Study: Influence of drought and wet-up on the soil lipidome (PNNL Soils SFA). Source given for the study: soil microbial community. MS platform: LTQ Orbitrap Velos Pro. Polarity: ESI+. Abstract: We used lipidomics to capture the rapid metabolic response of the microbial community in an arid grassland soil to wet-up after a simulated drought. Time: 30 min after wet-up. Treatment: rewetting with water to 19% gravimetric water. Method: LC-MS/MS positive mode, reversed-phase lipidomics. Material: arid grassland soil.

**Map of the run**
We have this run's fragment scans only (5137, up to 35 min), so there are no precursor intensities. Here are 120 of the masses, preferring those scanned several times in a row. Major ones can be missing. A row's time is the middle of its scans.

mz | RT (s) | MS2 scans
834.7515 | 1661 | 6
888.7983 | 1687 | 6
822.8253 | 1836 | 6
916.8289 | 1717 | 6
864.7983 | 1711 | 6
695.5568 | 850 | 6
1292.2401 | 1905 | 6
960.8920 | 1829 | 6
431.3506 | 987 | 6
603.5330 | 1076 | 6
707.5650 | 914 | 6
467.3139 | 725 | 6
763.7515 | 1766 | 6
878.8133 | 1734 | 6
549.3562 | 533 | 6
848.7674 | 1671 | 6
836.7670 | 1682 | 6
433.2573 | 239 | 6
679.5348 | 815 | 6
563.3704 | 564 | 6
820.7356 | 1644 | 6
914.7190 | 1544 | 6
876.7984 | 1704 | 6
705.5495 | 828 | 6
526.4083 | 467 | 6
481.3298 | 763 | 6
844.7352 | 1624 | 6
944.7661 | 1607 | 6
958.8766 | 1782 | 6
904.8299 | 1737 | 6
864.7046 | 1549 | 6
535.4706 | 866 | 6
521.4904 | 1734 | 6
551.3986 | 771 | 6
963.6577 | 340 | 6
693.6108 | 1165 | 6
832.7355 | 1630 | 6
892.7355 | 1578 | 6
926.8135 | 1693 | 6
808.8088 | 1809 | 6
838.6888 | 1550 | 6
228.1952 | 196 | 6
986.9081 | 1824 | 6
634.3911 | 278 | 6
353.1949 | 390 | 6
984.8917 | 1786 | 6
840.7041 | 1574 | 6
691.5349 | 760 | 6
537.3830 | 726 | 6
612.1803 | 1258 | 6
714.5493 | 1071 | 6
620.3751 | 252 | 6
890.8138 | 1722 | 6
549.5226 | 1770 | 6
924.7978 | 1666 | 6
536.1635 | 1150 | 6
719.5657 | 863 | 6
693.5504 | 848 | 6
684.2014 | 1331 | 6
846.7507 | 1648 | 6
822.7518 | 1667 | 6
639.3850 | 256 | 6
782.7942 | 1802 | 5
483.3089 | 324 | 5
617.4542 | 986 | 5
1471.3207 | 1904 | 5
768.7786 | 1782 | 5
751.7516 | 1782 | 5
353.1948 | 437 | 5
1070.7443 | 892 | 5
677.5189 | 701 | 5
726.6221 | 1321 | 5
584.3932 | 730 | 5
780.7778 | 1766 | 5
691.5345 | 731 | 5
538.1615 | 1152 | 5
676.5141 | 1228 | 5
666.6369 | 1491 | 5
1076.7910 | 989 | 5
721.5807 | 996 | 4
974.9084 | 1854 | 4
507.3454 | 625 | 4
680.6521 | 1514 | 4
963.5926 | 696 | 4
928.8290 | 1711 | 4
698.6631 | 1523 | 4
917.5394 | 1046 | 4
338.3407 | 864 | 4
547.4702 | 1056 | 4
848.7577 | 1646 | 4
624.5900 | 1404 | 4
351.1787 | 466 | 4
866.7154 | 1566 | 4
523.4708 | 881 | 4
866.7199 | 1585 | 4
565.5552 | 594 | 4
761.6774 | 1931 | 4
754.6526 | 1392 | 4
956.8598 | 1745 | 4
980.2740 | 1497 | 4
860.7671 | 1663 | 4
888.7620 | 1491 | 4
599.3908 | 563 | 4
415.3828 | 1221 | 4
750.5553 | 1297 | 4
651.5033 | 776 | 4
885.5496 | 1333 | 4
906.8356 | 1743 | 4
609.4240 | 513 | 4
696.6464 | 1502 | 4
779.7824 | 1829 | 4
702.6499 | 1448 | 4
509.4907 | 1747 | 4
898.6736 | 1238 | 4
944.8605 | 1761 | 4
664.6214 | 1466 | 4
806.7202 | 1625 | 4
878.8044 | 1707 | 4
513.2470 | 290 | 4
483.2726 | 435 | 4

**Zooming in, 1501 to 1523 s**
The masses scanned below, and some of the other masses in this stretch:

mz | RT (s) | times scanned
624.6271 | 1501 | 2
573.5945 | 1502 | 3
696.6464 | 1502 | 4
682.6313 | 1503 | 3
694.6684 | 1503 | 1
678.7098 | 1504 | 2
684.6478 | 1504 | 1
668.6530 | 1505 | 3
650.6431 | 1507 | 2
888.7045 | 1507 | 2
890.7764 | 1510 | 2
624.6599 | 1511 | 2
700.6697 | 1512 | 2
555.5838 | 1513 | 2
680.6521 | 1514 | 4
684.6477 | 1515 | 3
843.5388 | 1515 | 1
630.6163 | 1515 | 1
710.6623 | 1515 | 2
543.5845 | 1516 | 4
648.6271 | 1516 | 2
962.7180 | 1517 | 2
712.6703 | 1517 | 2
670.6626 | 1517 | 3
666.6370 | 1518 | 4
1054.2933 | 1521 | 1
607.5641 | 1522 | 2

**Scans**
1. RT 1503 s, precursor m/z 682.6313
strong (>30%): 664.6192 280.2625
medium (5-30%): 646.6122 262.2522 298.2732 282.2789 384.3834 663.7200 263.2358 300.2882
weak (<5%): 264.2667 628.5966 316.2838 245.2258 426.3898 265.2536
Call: Likely formula C42H83NO5 ([M+H]+, ion C42H84NO5+). Likely class: Sphingolipids.
Peak assignments: 664.6192 C42H82NO4+ (H2O lost) | 646.6122 C42H80NO3+ (2 H2O lost) | 384.3834 C24H50NO2+ | 300.2882 C18H38NO2+ | 298.2732 C18H36NO2+ | 282.2789 C18H36NO+ | 280.2625 C18H34NO+ | 264.2667 C18H34N+ | 263.2358 C18H31O+ | 262.2522 C18H32N+

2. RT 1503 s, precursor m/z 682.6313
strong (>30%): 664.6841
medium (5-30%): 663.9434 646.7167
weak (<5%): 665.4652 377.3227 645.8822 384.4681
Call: Best ion formula, uncertain: C42H84NO5+. Much of the strong signal is not assigned to this ion.

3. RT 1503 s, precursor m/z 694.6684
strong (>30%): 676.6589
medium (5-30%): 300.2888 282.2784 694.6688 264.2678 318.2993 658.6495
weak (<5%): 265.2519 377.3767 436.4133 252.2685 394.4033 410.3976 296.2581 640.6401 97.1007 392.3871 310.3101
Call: Likely formula C44H87NO4 ([M+H]+, ion C44H88NO4+). Likely class: Sphingolipids.
Peak assignments: 694.6688 C44H88NO4+ precursor | 676.6589 C44H86NO3+ (H2O lost) | 658.6495 C44H84NO2+ (2 H2O lost) | 318.2993 C18H40NO3+ | 300.2888 C18H38NO2+ | 282.2784 C18H36NO+ | 265.2519 C18H33O+ | 264.2678 C18H34N+

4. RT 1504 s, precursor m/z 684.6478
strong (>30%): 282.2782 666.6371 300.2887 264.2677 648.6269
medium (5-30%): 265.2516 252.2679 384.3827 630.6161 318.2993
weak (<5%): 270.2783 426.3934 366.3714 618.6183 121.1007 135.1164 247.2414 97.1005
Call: Likely formula C42H85NO5 ([M+H]+, ion C42H86NO5+).
Peak assignments: 666.6371 C42H84NO4+ (H2O lost) | 648.6269 C42H82NO3+ (2 H2O lost) | 630.6161 C42H80NO2+ (3 H2O lost) | 384.3827 C24H50NO2+ | 318.2993 C18H40NO3+ | 300.2887 C18H38NO2+ | 282.2782 C18H36NO+ | 265.2516 C18H33O+ | 264.2677 C18H34N+ | 252.2679 C17H34N+

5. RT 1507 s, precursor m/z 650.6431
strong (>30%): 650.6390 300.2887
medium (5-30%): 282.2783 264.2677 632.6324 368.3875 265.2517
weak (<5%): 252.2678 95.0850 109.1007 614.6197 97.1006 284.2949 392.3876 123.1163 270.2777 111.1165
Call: [M+H]+ of Cer 18:1;O2/24:0, C42H83NO3 (rule-based lipid annotation).
Peak assignments: 650.6390 C42H84NO3+ precursor | 632.6324 C42H82NO2+ (H2O lost) | 368.3875 C24H50NO+ | 300.2887 C18H38NO2+ | 282.2783 C18H36NO+ | 265.2517 C18H33O+ | 264.2677 C18H34N+ | 252.2678 C17H34N+ | 95.0850 C7H11+

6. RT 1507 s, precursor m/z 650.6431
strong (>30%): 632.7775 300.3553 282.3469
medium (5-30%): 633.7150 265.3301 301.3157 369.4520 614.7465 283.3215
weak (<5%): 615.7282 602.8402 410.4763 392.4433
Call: Ion formula C42H84NO3+; adduct and structure open. A better scan would help confirm this. Much of the strong signal is not assigned to this ion.

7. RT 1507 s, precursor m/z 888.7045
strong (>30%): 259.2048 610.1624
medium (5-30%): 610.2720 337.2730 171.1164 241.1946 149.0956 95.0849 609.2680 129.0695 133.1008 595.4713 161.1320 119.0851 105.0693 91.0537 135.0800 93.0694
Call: Likely formula C57H90O6 ([M+NH4]+, ion C57H94NO6+). Likely class: Glycerolipids.
Peak assignments: 595.4713 C39H63O4+ | 337.2730 C21H37O3+ | 259.2048 C18H27O+ | 241.1946 C18H25+ | 171.1164 C13H15+ | 161.1320 C12H17+ | 149.0956 C10H13O+ | 135.0800 C9H11O+ | 133.1008 C10H13+ | 129.0695 C10H9+ | 119.0851 C9H11+ | 105.0693 C8H9+ | 95.0849 C7H11+ | 93.0694 C7H9+ | 91.0537 C7H7+

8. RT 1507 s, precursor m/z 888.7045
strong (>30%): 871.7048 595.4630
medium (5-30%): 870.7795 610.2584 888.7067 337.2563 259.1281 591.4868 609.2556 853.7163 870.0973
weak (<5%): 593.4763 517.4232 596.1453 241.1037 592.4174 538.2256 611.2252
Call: Ion formula C57H94NO6+; adduct and structure open.

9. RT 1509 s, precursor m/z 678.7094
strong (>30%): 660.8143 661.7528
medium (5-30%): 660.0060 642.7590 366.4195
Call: Reads as inorganic or metal-containing ion. A better scan would help confirm this.

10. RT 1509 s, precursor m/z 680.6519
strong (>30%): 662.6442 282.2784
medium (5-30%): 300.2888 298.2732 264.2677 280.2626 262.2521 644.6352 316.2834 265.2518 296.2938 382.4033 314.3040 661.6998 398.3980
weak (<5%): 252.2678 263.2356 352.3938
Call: Ion formula C43H86NO4+; adduct and structure open. Likely class: Sphingolipids.
Peak assignments: 662.6442 C43H84NO3+ (H2O lost) | 644.6352 C43H82NO2+ (2 H2O lost) | 398.3980 C25H52NO2+ | 382.4033 C25H52NO+ | 352.3938 C24H50N+ | 316.2834 C18H38NO3+ | 314.3040 C19H40NO2+ | 300.2888 C18H38NO2+ | 298.2732 C18H36NO2+ | 296.2938 C19H38NO+ | 282.2784 C18H36NO+ | 280.2626 C18H34NO+ | 265.2518 C18H33O+ | 264.2677 C18H34N+ | 263.2356 C18H31O+ | 262.2521 C18H32N+ | 252.2678 C17H34N+

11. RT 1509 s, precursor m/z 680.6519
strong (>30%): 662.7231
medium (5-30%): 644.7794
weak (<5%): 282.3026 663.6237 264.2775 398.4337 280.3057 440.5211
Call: Best ion formula, uncertain: C43H86NO4+. Much of the strong signal is not assigned to this ion.

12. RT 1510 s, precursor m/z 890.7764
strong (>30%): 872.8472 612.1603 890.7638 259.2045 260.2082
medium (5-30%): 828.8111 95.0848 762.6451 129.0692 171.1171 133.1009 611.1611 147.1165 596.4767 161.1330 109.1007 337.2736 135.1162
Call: Fragments with one fitting formula: 171.1171 C13H15+, 147.1165 C11H15+, 135.1162 C10H15+, 133.1009 C10H13+, 129.0692 C10H9+, 109.1007 C8H13+, 95.0848 C7H11+. No formula scored well. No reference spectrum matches.

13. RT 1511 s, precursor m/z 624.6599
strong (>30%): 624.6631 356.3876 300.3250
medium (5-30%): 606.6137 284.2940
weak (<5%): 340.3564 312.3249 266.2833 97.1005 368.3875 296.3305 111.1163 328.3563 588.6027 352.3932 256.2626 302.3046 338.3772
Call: Best ion formula, uncertain: C41H86NO2+. A better scan would help confirm this.
Peak assignments: 624.6631 C41H86NO2+ precursor | 368.3875 C24H50NO+ | 356.3876 C23H50NO+ | 352.3932 C24H50N+ | 340.3564 C22H46NO+ | 328.3563 C21H46NO+ | 312.3249 C20H42NO+ | 300.3250 C19H42NO+ | 296.3305 C20H42N+ | 284.2940 C18H38NO+ | 266.2833 C18H36N+ | 111.1163 C8H15+ | 97.1005 C7H13+

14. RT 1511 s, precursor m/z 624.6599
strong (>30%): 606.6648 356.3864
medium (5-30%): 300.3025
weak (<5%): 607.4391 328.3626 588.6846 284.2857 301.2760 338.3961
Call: Best ion formula, uncertain: C41H86NO2+. A better scan would help confirm this.

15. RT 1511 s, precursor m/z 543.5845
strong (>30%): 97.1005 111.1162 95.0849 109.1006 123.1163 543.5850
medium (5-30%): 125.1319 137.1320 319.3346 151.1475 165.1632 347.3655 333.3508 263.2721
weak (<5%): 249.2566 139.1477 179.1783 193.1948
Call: Best ion formula, uncertain: C39H75+.
Peak assignments: 543.5850 C39H75+ precursor | 347.3655 C25H47+ | 333.3508 C24H45+ | 319.3346 C23H43+ | 263.2721 C19H35+ | 249.2566 C18H33+ | 165.1632 C12H21+ | 151.1475 C11H19+ | 137.1320 C10H17+ | 125.1319 C9H17+ | 123.1163 C9H15+ | 111.1162 C8H15+ | 109.1006 C8H13+ | 97.1005 C7H13+ | 95.0849 C7H11+

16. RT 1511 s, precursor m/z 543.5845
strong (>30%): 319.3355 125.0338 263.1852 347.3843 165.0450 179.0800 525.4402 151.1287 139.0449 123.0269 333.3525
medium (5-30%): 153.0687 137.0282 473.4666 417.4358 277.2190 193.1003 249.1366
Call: Best ion formula, uncertain: C39H75+. A better scan would help confirm this. Much of the strong signal is not assigned to this ion.

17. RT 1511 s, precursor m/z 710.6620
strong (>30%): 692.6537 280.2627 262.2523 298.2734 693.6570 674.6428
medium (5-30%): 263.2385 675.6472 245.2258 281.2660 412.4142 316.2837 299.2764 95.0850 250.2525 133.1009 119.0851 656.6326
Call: Likely formula C44H87NO5 ([M+H]+, ion C44H88NO5+). Likely class: Sphingolipids.
Peak assignments: 692.6537 C44H86NO4+ (H2O lost) | 674.6428 C44H84NO3+ (2 H2O lost) | 656.6326 C44H82NO2+ (3 H2O lost) | 412.4142 C26H54NO2+ | 316.2837 C18H38NO3+ | 298.2734 C18H36NO2+ | 280.2627 C18H34NO+ | 262.2523 C18H32N+ | 250.2525 C17H32N+ | 245.2258 C18H29+ | 133.1009 C10H13+ | 119.0851 C9H11+ | 95.0850 C7H11+

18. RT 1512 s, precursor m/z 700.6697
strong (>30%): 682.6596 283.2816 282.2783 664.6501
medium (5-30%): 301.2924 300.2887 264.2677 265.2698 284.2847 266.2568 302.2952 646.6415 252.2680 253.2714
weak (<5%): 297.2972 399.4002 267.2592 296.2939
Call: Best ion formula, uncertain: C43H88NO5+. What was isolated is the M+2 isotope of that ion.

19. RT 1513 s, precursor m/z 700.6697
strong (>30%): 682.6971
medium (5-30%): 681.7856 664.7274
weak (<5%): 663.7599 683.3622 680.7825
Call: Ion formula C43H88NO5+; adduct and structure open. What was isolated is the M+2 isotope of that ion.

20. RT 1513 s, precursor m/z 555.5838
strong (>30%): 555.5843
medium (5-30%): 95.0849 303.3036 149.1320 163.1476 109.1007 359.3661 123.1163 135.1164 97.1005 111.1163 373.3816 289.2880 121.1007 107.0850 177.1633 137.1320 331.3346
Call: Ion formula C40H75+; adduct and structure open.
Peak assignments: 555.5843 C40H75+ precursor | 373.3816 C27H49+ | 359.3661 C26H47+ | 331.3346 C24H43+ | 303.3036 C22H39+ | 289.2880 C21H37+ | 177.1633 C13H21+ | 163.1476 C12H19+ | 149.1320 C11H17+ | 137.1320 C10H17+ | 135.1164 C10H15+ | 123.1163 C9H15+ | 121.1007 C9H13+ | 111.1163 C8H15+ | 109.1007 C8H13+ | 107.0850 C8H11+ | 97.1005 C7H13+ | 95.0849 C7H11+

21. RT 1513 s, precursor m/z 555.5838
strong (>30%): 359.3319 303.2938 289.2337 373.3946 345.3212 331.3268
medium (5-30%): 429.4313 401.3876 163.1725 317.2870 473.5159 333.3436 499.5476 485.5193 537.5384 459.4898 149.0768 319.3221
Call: Ion formula C40H75+; adduct and structure open. A better scan would help confirm this. Much of the strong signal is not assigned to this ion.

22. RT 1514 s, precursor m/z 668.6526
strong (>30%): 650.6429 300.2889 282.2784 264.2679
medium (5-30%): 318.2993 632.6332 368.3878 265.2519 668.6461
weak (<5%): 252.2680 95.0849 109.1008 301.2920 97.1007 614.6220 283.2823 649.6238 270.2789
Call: Probably Cer 42:0;O3, C42H85NO4, as [M+H]+.
Peak assignments: 668.6461 C42H86NO4+ precursor | 650.6429 C42H84NO3+ (H2O lost) | 632.6332 C42H82NO2+ (2 H2O lost) | 368.3878 C24H50NO+ | 318.2993 C18H40NO3+ | 300.2889 C18H38NO2+ | 282.2784 C18H36NO+ | 265.2519 C18H33O+ | 264.2679 C18H34N+ | 252.2680 C17H34N+

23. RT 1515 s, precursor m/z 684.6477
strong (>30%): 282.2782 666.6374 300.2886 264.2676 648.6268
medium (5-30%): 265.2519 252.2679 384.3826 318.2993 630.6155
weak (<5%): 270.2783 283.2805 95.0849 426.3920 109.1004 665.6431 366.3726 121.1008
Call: Tentatively the lipid Cer 42:0;O4 (C42H85NO5, [M+H]+).
Peak assignments: 666.6374 C42H84NO4+ (H2O lost) | 648.6268 C42H82NO3+ (2 H2O lost) | 630.6155 C42H80NO2+ (3 H2O lost) | 384.3826 C24H50NO2+ | 318.2993 C18H40NO3+ | 300.2886 C18H38NO2+ | 282.2782 C18H36NO+ | 270.2783 C17H36NO+ | 265.2519 C18H33O+ | 264.2676 C18H34N+ | 252.2679 C17H34N+

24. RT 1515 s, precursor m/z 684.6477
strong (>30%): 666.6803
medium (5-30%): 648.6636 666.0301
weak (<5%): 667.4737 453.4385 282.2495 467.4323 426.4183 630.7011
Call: Ion formula C42H86NO5+; adduct and structure open. A better scan would help confirm this. Much of the strong signal is not assigned to this ion.

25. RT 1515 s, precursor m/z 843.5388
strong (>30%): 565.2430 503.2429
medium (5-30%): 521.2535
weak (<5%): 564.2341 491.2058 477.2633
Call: Best ion formula, uncertain: C53H71N4O5+.
Peak assignments: 565.2430 C33H33N4O5+ | 521.2535 C32H33N4O3+ | 503.2429 C32H31N4O2+

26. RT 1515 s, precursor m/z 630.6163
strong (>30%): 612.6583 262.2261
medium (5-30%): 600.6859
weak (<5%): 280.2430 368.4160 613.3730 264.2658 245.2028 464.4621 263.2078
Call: Best ion formula, uncertain: C42H80NO2+. A better scan would help confirm this. Much of the strong signal is not assigned to this ion.

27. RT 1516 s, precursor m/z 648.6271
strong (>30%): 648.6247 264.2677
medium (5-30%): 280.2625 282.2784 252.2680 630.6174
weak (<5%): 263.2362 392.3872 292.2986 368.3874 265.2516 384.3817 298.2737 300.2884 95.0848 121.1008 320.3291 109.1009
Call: Level 3: Cer 18:1;O2/24:1 | C42H81NO3 | [M+H]+.
Peak assignments: 648.6247 C42H82NO3+ precursor | 630.6174 C42H80NO2+ (H2O lost) | 392.3872 C26H50NO+ | 384.3817 C24H50NO2+ | 368.3874 C24H50NO+ | 300.2884 C18H38NO2+ | 298.2737 C18H36NO2+ | 292.2986 C20H38N+ | 282.2784 C18H36NO+ | 280.2625 C18H34NO+ | 265.2516 C18H33O+ | 264.2677 C18H34N+ | 263.2362 C18H31O+ | 252.2680 C17H34N+ | 95.0848 C7H11+

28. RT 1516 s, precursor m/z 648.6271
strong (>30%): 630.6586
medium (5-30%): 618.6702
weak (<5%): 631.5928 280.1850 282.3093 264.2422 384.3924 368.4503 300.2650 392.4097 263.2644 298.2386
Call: Best ion formula, uncertain: C42H82NO3+. Another ion of the same compound would help confirm this. Much of the strong signal is not assigned to this ion.

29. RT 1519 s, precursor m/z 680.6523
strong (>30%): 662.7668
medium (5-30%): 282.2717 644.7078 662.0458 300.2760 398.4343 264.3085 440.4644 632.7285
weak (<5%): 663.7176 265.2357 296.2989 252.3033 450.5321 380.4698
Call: Best ion formula, uncertain: C43H86NO4+. Much of the strong signal is not assigned to this ion.

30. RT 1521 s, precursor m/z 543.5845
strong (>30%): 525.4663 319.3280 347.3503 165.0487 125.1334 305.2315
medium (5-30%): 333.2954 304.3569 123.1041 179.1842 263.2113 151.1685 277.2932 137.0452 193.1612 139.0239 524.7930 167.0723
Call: Best ion formula, uncertain: C39H75+. A better scan would help confirm this.

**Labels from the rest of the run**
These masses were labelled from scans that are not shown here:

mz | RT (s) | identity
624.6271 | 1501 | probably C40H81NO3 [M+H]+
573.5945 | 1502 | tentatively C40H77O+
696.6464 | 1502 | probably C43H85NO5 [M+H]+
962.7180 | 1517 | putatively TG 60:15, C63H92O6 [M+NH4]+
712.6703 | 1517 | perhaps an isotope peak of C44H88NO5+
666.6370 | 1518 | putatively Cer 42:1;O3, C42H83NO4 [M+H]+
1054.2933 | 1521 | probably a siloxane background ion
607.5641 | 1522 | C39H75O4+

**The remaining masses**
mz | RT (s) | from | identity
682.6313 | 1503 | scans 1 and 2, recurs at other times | probably C42H83NO5 [M+H]+ (perhaps background, or a peak's tail)
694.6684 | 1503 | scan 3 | probably C44H87NO4 [M+H]+
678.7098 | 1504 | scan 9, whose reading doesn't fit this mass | unknown
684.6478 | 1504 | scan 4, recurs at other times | probably C42H85NO5 [M+H]+ (perhaps background, or a peak's tail)
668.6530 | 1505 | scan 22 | likely Cer 42:0;O3, C42H85NO4 [M+H]+
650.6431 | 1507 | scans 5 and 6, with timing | Cer 18:1;O2/24:0, C42H83NO3 [M+H]+, though it may just be [M+H-H2O]+ of the molecule that gives 668.6530 (likely Cer 42:0;O3)
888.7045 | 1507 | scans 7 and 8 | probably C57H90O6 [M+NH4]+
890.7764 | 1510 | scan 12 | unknown
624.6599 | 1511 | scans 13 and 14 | tentatively C41H86NO2+
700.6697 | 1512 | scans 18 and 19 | perhaps an isotope peak of C43H88NO5+
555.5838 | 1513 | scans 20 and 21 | C40H75+
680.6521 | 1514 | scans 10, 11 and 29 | C43H86NO4+
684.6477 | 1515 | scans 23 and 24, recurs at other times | tentatively Cer 42:0;O4, C42H85NO5 [M+H]+ (perhaps background, or a peak's tail)
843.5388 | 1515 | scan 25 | tentatively C53H71N4O5+
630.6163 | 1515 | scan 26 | tentatively C42H80NO2+ (the spectrum may be mixed)
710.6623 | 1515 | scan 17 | probably C44H87NO5 [M+H]+
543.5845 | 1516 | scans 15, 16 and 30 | tentatively C39H75+
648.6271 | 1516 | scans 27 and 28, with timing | Cer 18:1;O2/24:1, C42H81NO3 [M+H]+, though it may just be [M+H-H2O]+ of the molecule that gives 666.6370 (putatively Cer 42:1;O3)
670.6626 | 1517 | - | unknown